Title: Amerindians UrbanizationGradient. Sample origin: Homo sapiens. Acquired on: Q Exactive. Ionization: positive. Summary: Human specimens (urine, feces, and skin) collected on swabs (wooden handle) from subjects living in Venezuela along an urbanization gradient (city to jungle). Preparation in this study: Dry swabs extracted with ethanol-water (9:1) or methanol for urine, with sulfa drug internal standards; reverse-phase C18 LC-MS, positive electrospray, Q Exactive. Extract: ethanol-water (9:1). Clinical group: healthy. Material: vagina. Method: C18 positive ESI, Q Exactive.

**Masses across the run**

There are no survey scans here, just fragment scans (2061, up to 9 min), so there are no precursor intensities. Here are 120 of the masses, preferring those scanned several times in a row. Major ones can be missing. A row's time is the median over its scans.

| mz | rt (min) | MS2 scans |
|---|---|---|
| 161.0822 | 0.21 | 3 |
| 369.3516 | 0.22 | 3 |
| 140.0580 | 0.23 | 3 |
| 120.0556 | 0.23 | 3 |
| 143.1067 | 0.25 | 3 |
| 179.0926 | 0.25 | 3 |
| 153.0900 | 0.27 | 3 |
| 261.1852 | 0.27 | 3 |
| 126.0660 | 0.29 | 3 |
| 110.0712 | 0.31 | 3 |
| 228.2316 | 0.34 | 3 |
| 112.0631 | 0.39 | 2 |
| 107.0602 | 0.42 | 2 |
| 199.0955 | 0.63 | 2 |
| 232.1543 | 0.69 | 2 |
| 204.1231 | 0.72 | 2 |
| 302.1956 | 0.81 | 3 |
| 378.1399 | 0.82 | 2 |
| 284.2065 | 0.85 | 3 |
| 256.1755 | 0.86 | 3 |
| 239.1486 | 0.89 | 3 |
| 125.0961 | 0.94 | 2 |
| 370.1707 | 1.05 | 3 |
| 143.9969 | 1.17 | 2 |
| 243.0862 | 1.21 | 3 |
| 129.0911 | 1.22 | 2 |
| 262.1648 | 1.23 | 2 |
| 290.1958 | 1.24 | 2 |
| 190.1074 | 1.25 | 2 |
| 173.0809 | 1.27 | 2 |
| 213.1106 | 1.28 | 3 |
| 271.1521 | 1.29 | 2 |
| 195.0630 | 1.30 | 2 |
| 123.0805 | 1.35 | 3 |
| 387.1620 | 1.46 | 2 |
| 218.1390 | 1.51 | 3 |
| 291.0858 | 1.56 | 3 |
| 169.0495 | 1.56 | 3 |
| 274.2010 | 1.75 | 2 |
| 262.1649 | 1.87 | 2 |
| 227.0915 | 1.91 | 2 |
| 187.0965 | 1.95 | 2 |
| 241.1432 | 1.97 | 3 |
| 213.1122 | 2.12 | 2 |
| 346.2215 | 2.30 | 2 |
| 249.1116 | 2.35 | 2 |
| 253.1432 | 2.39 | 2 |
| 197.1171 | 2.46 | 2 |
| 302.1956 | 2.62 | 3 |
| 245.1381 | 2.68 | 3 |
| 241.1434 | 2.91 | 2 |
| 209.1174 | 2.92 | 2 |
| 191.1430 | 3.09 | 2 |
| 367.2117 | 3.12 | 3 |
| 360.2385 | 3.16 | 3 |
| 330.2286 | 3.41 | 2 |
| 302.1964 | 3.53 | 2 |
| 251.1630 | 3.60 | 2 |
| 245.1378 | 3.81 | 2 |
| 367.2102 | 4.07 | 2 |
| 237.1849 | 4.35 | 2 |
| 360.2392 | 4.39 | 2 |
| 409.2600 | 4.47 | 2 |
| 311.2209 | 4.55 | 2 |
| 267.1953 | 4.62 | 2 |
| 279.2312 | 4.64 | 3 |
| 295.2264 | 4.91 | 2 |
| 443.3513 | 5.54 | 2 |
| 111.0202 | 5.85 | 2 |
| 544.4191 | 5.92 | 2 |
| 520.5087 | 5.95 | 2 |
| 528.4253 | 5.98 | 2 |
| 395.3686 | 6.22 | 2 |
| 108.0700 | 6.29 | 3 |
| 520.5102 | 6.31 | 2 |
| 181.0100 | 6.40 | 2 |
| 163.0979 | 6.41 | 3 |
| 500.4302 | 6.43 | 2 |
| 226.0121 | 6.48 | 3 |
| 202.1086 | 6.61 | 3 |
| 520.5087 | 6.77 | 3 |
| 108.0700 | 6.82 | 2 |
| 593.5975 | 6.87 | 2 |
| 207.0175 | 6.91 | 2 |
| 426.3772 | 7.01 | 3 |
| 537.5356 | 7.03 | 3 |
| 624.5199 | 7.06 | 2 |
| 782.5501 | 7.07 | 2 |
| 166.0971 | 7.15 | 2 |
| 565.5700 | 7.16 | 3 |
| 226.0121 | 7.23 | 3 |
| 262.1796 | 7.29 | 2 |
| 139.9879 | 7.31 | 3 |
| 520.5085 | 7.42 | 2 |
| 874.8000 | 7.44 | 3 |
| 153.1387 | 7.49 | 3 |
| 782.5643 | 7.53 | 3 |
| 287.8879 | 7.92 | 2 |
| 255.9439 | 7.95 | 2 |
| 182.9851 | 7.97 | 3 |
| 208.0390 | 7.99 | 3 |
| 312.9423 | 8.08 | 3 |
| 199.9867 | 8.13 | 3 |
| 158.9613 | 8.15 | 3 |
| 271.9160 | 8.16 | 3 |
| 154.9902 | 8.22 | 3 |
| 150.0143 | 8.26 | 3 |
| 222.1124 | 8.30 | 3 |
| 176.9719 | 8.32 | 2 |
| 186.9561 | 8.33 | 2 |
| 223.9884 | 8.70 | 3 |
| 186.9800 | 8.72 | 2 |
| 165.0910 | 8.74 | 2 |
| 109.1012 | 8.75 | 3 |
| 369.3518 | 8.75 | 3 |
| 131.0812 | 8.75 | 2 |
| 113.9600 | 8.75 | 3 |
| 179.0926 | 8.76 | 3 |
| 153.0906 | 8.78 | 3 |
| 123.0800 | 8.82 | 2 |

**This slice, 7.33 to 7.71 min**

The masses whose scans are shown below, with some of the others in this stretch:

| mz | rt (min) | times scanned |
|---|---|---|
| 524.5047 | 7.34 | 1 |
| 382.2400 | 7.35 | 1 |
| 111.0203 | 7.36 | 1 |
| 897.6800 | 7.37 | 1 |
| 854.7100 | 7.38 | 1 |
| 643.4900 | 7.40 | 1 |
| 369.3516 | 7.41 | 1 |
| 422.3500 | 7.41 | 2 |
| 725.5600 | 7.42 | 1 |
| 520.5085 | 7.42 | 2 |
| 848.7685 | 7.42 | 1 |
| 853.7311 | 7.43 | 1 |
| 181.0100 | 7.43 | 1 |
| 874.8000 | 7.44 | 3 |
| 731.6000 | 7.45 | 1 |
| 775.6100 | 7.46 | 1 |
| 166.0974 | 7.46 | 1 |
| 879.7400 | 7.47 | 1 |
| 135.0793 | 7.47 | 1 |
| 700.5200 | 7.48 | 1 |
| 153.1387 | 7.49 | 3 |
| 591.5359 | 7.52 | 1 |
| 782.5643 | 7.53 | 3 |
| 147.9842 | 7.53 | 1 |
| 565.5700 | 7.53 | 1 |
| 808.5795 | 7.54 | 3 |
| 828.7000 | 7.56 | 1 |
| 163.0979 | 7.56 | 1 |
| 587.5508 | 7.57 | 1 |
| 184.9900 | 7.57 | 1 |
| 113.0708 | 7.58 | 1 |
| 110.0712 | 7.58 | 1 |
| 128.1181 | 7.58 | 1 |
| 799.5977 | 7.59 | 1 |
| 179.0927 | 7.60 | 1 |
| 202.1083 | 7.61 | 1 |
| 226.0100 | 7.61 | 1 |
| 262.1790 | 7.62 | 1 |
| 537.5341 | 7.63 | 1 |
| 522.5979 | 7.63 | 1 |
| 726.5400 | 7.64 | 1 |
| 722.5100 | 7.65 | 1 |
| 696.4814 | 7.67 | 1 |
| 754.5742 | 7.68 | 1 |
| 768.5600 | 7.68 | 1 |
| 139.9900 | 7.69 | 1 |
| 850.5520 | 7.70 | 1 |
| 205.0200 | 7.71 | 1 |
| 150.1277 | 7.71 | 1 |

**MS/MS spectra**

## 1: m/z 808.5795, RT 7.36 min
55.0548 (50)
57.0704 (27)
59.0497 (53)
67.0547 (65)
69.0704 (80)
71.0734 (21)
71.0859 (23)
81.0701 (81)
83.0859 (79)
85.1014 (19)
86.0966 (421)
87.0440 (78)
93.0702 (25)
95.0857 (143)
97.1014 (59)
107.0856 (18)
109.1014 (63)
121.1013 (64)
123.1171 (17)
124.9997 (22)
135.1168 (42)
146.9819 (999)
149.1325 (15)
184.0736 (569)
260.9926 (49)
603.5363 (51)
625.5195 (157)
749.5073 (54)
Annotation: Peaks explained: 146.9819 C2H5NaO4P+, 95.0857 C7H11+, 86.0966 C5H12N+, 81.0701 C6H9+. Best ion formula, uncertain: C44H84NNaO8P+. Confidence 0.77. Likely class: Glycerophospholipids.

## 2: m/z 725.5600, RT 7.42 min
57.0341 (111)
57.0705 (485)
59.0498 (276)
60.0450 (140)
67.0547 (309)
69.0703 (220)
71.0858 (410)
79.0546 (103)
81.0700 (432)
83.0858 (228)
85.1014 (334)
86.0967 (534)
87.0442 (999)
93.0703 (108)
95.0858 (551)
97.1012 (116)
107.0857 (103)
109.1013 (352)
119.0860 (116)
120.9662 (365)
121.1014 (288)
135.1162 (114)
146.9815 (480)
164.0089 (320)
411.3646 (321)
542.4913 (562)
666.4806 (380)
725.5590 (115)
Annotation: Fragments with one fitting formula: 95.0858 C7H11+, 87.0442 C4H7O2+, 86.0967 C5H12N+, 81.0700 C6H9+, 57.0705 C4H9+.

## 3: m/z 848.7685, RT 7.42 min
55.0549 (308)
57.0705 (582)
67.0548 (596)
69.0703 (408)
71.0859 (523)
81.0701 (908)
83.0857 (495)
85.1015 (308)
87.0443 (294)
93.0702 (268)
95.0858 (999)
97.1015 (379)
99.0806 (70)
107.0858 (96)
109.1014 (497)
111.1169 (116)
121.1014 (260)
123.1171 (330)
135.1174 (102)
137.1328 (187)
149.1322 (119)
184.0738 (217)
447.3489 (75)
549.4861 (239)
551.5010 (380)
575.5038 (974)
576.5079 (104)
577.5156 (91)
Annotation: Peaks explained: 575.5038 C37H67O4+, 95.0858 C7H11+, 81.0701 C6H9+, 71.0859 C5H11+, 67.0548 C5H7+, 57.0705 C4H9+. Lipid: TG 50:2 (C53H98O6, [M+NH4]+). Sum composition; the individual chains are not resolved.

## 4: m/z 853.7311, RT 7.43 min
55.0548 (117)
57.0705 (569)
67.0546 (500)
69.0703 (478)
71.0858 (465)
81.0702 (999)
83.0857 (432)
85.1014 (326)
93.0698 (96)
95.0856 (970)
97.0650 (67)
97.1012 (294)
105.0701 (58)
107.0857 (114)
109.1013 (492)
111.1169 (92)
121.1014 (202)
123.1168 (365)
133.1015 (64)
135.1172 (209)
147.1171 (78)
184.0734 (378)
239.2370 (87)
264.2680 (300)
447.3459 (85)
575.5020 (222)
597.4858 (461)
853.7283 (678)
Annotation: Fragments with one fitting formula: 109.1013 C8H13+, 95.0856 C7H11+, 81.0702 C6H9+, 67.0546 C5H7+, 57.0705 C4H9+.

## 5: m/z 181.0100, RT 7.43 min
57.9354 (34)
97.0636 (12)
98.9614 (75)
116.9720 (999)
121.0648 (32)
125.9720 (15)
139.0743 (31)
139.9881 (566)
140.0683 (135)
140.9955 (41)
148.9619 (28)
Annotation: Likely inorganic or metal-containing ion. Confidence 0.80.

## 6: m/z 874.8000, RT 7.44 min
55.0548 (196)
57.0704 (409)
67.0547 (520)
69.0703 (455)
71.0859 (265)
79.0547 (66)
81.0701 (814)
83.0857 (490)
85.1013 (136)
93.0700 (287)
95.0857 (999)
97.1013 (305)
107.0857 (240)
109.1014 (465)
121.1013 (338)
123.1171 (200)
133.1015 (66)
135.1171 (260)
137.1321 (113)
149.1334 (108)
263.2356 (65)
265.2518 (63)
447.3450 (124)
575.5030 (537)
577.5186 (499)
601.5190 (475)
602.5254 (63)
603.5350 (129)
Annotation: Fragments with one fitting formula: 109.1014 C8H13+, 95.0857 C7H11+, 83.0857 C6H11+, 81.0701 C6H9+, 67.0547 C5H7+.

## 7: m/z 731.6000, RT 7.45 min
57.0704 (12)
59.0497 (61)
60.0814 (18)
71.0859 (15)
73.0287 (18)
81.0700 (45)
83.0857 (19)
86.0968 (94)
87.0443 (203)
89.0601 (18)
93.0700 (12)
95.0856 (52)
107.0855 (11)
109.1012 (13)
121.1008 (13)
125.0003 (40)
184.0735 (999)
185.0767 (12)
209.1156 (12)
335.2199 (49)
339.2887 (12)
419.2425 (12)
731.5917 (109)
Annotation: Fragments with one fitting formula: 95.0856 C7H11+, 87.0443 C4H7O2+, 86.0968 C5H12N+, 59.0497 C3H7O+.

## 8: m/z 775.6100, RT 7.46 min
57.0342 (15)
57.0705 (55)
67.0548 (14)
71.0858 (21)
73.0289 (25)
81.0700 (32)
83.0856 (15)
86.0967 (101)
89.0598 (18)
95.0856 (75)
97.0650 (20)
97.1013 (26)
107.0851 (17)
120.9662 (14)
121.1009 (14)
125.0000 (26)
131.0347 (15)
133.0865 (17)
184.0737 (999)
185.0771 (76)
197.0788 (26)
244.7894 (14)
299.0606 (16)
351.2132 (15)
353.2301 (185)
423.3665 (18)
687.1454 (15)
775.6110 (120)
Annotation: Fragments with one fitting formula: 95.0856 C7H11+, 86.0967 C5H12N+, 57.0705 C4H9+.

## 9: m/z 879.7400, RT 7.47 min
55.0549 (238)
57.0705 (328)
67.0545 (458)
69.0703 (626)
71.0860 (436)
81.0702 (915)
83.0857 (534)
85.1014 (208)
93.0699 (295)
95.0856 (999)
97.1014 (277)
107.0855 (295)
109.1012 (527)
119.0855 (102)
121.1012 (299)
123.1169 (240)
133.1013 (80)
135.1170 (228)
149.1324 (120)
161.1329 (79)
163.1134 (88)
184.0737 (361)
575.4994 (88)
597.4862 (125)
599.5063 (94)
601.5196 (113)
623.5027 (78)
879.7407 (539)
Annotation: Fragments with one fitting formula: 109.1012 C8H13+, 95.0856 C7H11+, 83.0857 C6H11+, 81.0702 C6H9+, 69.0703 C5H9+.

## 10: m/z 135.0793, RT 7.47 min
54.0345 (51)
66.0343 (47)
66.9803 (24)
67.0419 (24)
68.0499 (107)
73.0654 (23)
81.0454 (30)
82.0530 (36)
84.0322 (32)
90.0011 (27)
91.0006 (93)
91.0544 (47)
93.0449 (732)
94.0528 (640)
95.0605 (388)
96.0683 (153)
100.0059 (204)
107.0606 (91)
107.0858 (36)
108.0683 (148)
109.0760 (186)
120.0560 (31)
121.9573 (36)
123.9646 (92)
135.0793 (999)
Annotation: Neutral losses: HCN to 108.0683. Fragments with one fitting formula: 107.0606 C6H7N2+, 95.0605 C5H7N2+, 93.0449 C5H5N2+, 91.0544 C7H7+, 68.0499 C4H6N+.

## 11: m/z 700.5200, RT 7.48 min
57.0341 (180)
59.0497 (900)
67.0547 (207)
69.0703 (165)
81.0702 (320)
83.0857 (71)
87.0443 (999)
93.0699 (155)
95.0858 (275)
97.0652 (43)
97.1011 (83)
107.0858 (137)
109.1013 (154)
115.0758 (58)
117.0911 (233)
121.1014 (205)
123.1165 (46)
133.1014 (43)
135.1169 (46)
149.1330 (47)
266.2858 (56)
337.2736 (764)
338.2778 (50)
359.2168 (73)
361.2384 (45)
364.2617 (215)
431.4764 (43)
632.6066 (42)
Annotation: Fragments with one fitting formula: 117.0911 C6H13O2+, 95.0858 C7H11+, 87.0443 C4H7O2+, 81.0702 C6H9+, 59.0497 C3H7O+. Candidate ion formulas, none certain: C35H74NO12+ 0.23.

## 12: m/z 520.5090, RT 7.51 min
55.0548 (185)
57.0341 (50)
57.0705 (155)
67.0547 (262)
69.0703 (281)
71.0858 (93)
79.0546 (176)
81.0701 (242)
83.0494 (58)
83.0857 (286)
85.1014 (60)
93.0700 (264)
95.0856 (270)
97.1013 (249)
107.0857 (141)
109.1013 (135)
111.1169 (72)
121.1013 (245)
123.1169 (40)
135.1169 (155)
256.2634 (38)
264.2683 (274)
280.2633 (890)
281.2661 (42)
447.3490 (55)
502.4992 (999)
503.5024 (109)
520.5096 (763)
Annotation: Neutral losses: H2O to 502.4992. Assigned ions: 502.4992 C34H64NO+, 280.2633 C18H34NO+, 83.0857 C6H11+. Ion C34H66NO2+, likely [M+H-H2O]+ of C34H67NO3; structure open. Confidence 0.72.

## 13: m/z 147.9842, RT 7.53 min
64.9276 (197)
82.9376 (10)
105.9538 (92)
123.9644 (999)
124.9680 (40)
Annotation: Likely inorganic or metal-containing ion. Confidence 0.80.

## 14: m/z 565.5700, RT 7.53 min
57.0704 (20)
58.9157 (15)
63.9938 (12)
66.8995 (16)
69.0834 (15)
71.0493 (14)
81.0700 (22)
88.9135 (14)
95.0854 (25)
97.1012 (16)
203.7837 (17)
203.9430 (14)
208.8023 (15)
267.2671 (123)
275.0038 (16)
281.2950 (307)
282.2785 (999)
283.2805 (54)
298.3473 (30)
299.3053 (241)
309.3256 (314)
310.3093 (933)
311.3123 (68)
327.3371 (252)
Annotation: Fragments: 310.3093 C20H40NO+, 309.3256 C20H41N2+, 282.2785 C18H36NO+. [M+H]+ of C36H72N2O2; probably N-[2-(hexadecanoylamino)ethyl]octadecanamide, CCCCCCCCCCCCCCCCCC(=O)NCCNC(=O)CCCCCCCCCCCCCCC or a near isomer. Confidence 0.73. Likely class: Fatty Acyls.

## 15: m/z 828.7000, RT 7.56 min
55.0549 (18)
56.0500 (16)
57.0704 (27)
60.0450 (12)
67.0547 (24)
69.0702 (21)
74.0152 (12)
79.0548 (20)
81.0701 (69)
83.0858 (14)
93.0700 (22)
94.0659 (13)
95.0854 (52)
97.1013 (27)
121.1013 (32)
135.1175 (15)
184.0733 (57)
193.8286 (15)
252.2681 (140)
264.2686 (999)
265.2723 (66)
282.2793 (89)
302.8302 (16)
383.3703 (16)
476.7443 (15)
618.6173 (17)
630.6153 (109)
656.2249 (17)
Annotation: Fragments with one fitting formula: 95.0854 C7H11+, 81.0701 C6H9+.

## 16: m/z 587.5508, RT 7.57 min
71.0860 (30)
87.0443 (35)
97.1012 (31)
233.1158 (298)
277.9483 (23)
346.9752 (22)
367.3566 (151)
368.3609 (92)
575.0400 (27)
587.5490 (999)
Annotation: Appears at about the same time as scan 14, and the two masses fit one molecule, C36H72N2O2, as [M+H]+ there and [M+Na]+ here. From this scan alone: Fragments with one fitting formula: 97.1012 C7H13+, 87.0443 C4H7O2+, 71.0860 C5H11+.

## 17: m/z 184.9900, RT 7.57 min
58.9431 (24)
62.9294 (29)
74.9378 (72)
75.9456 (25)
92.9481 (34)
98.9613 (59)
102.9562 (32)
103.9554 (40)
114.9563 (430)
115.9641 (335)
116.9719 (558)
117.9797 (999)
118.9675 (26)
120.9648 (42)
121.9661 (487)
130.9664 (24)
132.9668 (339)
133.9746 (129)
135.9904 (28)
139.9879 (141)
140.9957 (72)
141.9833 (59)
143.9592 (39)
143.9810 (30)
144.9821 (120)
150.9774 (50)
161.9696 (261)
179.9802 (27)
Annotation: Likely inorganic or metal-containing ion. Confidence 0.80.

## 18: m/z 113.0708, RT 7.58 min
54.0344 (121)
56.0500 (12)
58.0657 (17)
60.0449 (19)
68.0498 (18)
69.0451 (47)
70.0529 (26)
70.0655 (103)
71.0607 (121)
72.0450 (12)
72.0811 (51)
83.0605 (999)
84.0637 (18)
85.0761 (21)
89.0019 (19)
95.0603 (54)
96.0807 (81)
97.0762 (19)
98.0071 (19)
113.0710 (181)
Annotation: Neutral losses: CH2O to 83.0605, C2H2O to 71.0607, HNCO to 70.0655. Ion C5H9N2O+, likely [M+H]+ of C5H8N2O; structure open. Confidence 0.77.

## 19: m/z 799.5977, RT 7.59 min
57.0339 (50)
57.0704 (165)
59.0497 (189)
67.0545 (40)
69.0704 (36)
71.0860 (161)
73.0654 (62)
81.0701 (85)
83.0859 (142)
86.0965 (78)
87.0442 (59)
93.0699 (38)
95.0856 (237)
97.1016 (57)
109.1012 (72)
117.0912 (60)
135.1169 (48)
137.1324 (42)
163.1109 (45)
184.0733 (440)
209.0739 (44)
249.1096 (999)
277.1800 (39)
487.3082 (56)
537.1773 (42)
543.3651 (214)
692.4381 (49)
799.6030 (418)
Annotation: Fragments with one fitting formula: 95.0856 C7H11+, 83.0859 C6H11+, 71.0860 C5H11+, 59.0497 C3H7O+, 57.0704 C4H9+.

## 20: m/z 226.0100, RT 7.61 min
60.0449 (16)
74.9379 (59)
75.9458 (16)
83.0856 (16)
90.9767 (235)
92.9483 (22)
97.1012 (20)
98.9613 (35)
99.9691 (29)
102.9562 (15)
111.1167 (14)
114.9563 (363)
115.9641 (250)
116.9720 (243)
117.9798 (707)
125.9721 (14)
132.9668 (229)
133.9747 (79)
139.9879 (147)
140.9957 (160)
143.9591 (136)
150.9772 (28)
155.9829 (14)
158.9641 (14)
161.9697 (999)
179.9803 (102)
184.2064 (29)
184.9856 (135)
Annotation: Likely inorganic or metal-containing ion. Confidence 0.80.

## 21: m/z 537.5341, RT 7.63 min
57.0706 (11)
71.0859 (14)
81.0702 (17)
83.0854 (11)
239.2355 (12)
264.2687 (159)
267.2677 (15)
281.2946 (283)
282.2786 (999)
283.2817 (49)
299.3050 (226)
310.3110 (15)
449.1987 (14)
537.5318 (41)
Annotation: Best ion formula, uncertain: C34H69N2O2+. Confidence 0.63.
Chance of each structure for C34H68N2O2 [M+H]+:
  N-[2-(hexadecanoylamino)ethyl]hexadecanamide, CCCCCCCCCCCCCCCC(=O)NCCNC(=O)CCCCCCCCCCCCCCC (0.27)
  N-(2-aminoethyl)-N-hexadecanoylhexadecanamide, CCCCCCCCCCCCCCCC(=O)N(CCN)C(=O)CCCCCCCCCCCCCCC (0.04)
  not listed (0.69)

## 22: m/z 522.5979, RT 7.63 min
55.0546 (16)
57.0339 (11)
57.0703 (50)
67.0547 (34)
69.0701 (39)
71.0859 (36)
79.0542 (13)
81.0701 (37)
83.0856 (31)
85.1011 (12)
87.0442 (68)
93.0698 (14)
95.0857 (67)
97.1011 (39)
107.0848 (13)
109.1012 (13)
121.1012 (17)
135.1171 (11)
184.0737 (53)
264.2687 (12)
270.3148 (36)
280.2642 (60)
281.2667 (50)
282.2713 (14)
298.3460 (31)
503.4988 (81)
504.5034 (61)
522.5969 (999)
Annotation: Fragments with one fitting formula: 97.1011 C7H13+, 95.0857 C7H11+, 87.0442 C4H7O2+, 69.0701 C5H9+, 57.0703 C4H9+.

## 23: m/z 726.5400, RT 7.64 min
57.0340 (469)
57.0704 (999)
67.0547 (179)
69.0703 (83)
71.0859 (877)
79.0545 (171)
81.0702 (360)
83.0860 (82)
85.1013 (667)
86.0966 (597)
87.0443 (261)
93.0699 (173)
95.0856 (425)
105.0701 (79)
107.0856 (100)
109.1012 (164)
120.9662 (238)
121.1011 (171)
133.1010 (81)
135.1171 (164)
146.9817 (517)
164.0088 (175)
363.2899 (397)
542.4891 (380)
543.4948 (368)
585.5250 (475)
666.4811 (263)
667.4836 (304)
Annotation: Best ion formula, uncertain: C41H77NO7P+. Confidence 0.50.

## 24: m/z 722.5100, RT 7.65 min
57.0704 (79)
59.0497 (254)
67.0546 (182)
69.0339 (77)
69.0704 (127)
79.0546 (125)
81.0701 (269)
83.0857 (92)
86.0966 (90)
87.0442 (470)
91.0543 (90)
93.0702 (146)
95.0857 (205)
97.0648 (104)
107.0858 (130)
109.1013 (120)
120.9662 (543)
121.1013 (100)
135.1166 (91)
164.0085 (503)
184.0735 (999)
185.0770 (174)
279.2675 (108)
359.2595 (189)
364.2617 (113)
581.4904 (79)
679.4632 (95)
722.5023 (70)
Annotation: Best ion formula, uncertain: C39H74NNaO7P+. Confidence 0.84. Likely class: Glycerophospholipids.

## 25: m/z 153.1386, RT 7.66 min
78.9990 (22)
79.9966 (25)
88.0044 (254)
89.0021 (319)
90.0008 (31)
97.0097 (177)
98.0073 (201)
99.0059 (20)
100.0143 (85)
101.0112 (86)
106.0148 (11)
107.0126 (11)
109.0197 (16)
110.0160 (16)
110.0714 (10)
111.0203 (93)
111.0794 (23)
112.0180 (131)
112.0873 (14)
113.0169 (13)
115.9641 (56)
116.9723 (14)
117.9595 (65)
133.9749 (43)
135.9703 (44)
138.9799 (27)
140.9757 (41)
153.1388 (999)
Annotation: Ion formula C9H17N2+; adduct and structure open. This scan alone may not settle the call. Some main peaks are unassigned, so the spectrum may be mixed.

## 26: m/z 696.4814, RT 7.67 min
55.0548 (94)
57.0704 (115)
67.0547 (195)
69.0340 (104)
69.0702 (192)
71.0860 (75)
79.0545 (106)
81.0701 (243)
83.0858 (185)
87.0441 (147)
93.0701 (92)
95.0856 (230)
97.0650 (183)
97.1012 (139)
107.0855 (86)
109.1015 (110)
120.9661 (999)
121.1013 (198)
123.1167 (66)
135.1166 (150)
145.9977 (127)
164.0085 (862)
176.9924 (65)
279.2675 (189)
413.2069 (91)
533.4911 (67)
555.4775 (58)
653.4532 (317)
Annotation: Fragments with one fitting formula: 95.0856 C7H11+, 83.0858 C6H11+, 81.0701 C6H9+, 69.0702 C5H9+, 67.0547 C5H7+.

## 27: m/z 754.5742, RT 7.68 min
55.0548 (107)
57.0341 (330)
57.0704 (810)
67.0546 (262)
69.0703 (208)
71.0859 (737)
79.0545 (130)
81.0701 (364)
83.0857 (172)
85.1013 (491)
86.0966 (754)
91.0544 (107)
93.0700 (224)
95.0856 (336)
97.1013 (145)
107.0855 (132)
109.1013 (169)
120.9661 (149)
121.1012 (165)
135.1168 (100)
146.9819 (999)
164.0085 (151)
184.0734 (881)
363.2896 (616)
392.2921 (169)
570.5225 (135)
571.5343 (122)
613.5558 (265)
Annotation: Neutral losses: C2H8NO4P to 613.5558. Best ion formula, uncertain: C43H81NO7P+. Confidence 0.84. Likely class: Glycerophospholipids. This scan alone may not settle the call.

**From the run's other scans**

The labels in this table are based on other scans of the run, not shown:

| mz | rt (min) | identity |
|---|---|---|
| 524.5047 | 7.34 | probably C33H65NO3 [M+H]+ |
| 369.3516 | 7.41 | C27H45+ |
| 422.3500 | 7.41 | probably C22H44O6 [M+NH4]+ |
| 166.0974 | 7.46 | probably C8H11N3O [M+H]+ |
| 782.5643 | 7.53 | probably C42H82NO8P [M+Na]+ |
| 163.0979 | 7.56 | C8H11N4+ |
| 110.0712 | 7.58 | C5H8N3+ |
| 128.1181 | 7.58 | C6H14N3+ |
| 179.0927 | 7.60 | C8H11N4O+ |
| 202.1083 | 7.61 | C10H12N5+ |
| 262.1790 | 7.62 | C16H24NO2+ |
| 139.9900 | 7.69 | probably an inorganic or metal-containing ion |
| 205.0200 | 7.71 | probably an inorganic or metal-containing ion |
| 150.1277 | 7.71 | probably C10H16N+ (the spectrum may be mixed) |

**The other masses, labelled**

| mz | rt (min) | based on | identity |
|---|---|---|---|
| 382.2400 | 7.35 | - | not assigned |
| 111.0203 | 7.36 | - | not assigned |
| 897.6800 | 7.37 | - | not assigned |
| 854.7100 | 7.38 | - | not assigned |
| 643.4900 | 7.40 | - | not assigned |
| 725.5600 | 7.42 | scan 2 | not assigned |
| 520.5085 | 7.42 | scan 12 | probably C34H67NO3 [M+H-H2O]+ |
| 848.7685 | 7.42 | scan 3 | TG 50:2, C53H98O6 [M+NH4]+ |
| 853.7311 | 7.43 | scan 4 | not assigned |
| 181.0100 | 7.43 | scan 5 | probably an inorganic or metal-containing ion |
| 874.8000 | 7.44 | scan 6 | not assigned |
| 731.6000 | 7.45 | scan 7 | not assigned |
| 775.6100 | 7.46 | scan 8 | not assigned |
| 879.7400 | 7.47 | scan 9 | not assigned |
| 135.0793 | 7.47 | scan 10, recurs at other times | not assigned (perhaps background, or a peak's tail) |
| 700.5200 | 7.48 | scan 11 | not assigned |
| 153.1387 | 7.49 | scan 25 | probably C9H17N2+ (the spectrum may be mixed) |
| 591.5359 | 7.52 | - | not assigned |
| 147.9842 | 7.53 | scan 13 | probably an inorganic or metal-containing ion |
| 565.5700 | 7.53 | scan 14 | likely N-[2-(hexadecanoylamino)ethyl]octadecanamide or an isomer, C36H72N2O2 [M+H]+, usually a lab contaminant |
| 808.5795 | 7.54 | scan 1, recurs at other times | tentatively C44H84NNaO8P+ (perhaps background, or a peak's tail) |
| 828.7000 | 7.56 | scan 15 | not assigned |
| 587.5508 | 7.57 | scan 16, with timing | probably [M+Na]+ of the molecule that gives 565.5700 (likely N-[2-(hexadecanoylamino)ethyl]octadecanamide or an isomer), usually a lab contaminant |
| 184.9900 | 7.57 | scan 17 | probably an inorganic or metal-containing ion |
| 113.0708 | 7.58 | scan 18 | probably C5H8N2O [M+H]+ |
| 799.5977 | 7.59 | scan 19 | not assigned |
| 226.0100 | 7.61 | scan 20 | probably an inorganic or metal-containing ion |
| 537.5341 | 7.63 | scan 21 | tentatively C34H69N2O2+ |
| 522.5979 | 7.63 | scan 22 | not assigned |
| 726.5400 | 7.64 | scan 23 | tentatively C41H77NO7P+ |
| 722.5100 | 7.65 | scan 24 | tentatively C39H74NNaO7P+ |
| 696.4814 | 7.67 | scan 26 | not assigned |
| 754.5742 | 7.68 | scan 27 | tentatively C43H81NO7P+ |
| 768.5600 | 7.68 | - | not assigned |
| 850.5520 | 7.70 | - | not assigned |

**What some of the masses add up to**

- At 7.53 min, 2 masses probably come from one molecule, likely N-[2-(hexadecanoylamino)ethyl]octadecanamide or an isomer (C36H72N2O2), usually a lab contaminant: 565.5700 [M+H]+ and 587.5508 [M+Na]+.